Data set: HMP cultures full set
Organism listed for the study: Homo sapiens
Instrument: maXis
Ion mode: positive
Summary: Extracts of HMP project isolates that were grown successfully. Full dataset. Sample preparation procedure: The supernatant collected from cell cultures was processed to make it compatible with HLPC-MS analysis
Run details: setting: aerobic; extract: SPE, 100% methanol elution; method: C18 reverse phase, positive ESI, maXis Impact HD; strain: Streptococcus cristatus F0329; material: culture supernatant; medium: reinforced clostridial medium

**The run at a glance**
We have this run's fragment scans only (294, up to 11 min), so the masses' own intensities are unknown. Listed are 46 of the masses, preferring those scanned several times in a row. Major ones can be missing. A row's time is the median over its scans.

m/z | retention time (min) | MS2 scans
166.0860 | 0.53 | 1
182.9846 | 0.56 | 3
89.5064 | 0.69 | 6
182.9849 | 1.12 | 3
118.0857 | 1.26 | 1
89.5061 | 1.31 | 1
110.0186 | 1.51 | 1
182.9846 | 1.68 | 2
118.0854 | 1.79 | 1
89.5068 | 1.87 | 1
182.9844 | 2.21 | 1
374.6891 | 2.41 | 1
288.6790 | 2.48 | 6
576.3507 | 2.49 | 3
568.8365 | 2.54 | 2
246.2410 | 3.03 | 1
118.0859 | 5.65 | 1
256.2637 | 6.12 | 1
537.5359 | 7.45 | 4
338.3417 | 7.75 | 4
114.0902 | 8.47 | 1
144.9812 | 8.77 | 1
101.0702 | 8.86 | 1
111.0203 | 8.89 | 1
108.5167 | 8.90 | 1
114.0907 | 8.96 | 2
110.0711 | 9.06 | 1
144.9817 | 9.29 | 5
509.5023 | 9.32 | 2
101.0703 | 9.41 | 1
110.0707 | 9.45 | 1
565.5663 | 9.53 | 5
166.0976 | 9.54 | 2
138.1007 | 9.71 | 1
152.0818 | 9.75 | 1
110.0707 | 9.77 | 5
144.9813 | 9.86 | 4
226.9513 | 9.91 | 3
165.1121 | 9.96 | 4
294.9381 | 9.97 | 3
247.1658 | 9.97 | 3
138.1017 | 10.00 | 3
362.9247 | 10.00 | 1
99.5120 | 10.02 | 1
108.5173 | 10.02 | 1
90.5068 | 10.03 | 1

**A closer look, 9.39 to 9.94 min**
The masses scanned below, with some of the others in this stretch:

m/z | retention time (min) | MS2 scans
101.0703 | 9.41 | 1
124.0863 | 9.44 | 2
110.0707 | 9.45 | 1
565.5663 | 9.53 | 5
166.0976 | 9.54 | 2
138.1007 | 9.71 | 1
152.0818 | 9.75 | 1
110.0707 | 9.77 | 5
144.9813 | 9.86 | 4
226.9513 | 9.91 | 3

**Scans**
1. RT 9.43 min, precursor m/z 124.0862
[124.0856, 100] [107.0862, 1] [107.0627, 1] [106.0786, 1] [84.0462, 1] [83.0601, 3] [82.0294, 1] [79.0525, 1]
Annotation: Best ion formula, uncertain: C6H10N3+.

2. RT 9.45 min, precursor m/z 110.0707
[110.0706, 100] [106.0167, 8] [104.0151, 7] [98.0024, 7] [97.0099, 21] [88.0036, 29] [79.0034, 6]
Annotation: C5H8N3+; most likely C5H7N3 as [M+H]+. No structure assigned.

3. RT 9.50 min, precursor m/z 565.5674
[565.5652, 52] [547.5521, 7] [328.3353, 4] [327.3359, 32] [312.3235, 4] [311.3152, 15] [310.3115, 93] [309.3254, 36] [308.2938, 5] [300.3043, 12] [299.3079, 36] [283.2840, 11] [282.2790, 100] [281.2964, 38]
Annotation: Likely N-[2-(hexadecanoylamino)ethyl]octadecanamide, CCCCCCCCCCCCCCCCCC(=O)NCCNC(=O)CCCCCCCCCCCCCCC or a close isomer (C36H72N2O2, [M+H]+). (p = 0.72).
Peak assignments: 565.5652 = C36H73N2O2+ (precursor); 547.5521 = C36H71N2O+ (H2O lost); 327.3359 = C20H43N2O+; 312.3235 = C20H42NO+; 310.3115 = C20H40NO+; 309.3254 = C20H41N2+; 308.2938 = C20H38NO+; 282.2790 = C18H36NO+; 281.2964 = C18H37N2+

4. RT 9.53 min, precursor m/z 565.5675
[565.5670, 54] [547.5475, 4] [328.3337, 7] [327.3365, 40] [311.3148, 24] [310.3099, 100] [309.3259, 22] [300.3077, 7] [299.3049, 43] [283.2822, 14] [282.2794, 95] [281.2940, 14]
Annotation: Likely N-[2-(hexadecanoylamino)ethyl]octadecanamide, CCCCCCCCCCCCCCCCCC(=O)NCCNC(=O)CCCCCCCCCCCCCCC or a close isomer (C36H72N2O2, [M+H]+). (p = 0.73). Class: Fatty Acyls.
Peak assignments: 565.5670 = C36H73N2O2+ (precursor); 327.3365 = C20H43N2O+; 310.3099 = C20H40NO+; 309.3259 = C20H41N2+; 299.3049 = C18H39N2O+; 282.2794 = C18H36NO+; 281.2940 = C18H37N2+

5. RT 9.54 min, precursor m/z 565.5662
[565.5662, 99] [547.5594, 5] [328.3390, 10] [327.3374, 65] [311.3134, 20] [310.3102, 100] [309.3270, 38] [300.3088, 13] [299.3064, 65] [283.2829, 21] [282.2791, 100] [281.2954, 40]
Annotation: Likely N-[2-(hexadecanoylamino)ethyl]octadecanamide, CCCCCCCCCCCCCCCCCC(=O)NCCNC(=O)CCCCCCCCCCCCCCC or a close isomer (C36H72N2O2, [M+H]+). (p = 0.73). Class: Fatty Acyls.
Peak assignments: 565.5662 = C36H73N2O2+ (precursor); 327.3374 = C20H43N2O+; 310.3102 = C20H40NO+; 309.3270 = C20H41N2+; 299.3064 = C18H39N2O+; 282.2791 = C18H36NO+; 281.2954 = C18H37N2+

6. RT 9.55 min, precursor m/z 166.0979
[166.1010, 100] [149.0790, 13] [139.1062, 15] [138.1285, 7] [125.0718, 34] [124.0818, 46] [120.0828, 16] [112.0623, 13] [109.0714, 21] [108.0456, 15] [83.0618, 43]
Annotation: Low-mass fragments fit 125.0718 C6H9N2O+.

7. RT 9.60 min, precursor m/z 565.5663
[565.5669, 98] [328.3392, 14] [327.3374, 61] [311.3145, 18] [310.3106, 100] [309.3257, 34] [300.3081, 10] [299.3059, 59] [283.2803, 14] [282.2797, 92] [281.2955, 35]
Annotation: Likely N-[2-(hexadecanoylamino)ethyl]octadecanamide, CCCCCCCCCCCCCCCCCC(=O)NCCNC(=O)CCCCCCCCCCCCCCC or a close isomer (C36H72N2O2, [M+H]+). (p = 0.73). Class: Fatty Acyls.
Peak assignments: 565.5669 = C36H73N2O2+ (precursor); 327.3374 = C20H43N2O+; 310.3106 = C20H40NO+; 309.3257 = C20H41N2+; 299.3059 = C18H39N2O+; 282.2797 = C18H36NO+; 281.2955 = C18H37N2+

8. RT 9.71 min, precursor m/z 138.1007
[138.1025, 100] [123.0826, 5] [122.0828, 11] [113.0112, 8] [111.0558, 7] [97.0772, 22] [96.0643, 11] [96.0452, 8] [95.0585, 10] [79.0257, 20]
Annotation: No confident match or formula.

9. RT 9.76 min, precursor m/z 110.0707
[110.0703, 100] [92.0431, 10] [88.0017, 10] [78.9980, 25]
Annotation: Best ion formula, uncertain: C5H8N3+. A better scan would help confirm this.

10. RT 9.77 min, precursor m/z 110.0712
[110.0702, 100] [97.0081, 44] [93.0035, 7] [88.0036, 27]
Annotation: Best ion formula, uncertain: C5H8N3+. A better scan would help confirm this.

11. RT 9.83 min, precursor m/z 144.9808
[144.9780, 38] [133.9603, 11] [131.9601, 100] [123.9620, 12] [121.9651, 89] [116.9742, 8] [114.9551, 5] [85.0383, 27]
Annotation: Likely inorganic or metal-containing ion. (p = 0.80)

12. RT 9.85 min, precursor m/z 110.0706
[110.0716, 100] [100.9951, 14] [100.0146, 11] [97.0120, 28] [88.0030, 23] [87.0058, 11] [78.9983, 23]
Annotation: C5H8N3+; most likely C5H7N3 as [M+H]+. No structure assigned.

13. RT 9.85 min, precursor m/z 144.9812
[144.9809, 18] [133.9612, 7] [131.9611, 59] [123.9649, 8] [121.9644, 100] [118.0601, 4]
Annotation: Likely inorganic or metal-containing ion. (p = 0.80)

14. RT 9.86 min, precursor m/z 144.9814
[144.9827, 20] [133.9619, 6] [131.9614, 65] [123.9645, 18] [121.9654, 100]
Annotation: Likely inorganic or metal-containing ion. (p = 0.80)

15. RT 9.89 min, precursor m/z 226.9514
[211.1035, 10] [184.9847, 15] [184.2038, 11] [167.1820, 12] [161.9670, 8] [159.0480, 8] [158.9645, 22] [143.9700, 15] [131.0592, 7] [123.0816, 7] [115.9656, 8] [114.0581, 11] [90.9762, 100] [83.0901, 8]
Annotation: Likely salt cluster ion. A better scan would help confirm this. (p = 0.95)

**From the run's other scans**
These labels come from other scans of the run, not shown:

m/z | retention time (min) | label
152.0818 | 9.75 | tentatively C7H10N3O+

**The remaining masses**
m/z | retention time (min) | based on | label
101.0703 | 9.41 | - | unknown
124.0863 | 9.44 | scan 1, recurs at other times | tentatively C6H10N3+ (perhaps background, or a peak's tail)
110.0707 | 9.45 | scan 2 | probably C5H7N3 [M+H]+
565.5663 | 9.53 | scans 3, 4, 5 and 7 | likely N-[2-(hexadecanoylamino)ethyl]octadecanamide or an isomer, C36H72N2O2 [M+H]+, usually a lab contaminant
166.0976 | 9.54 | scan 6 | unknown
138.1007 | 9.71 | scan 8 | unknown
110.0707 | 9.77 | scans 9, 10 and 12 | probably C5H7N3 [M+H]+
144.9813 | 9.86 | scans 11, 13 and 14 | probably an inorganic or metal-containing ion
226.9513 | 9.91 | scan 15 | probably a salt cluster ion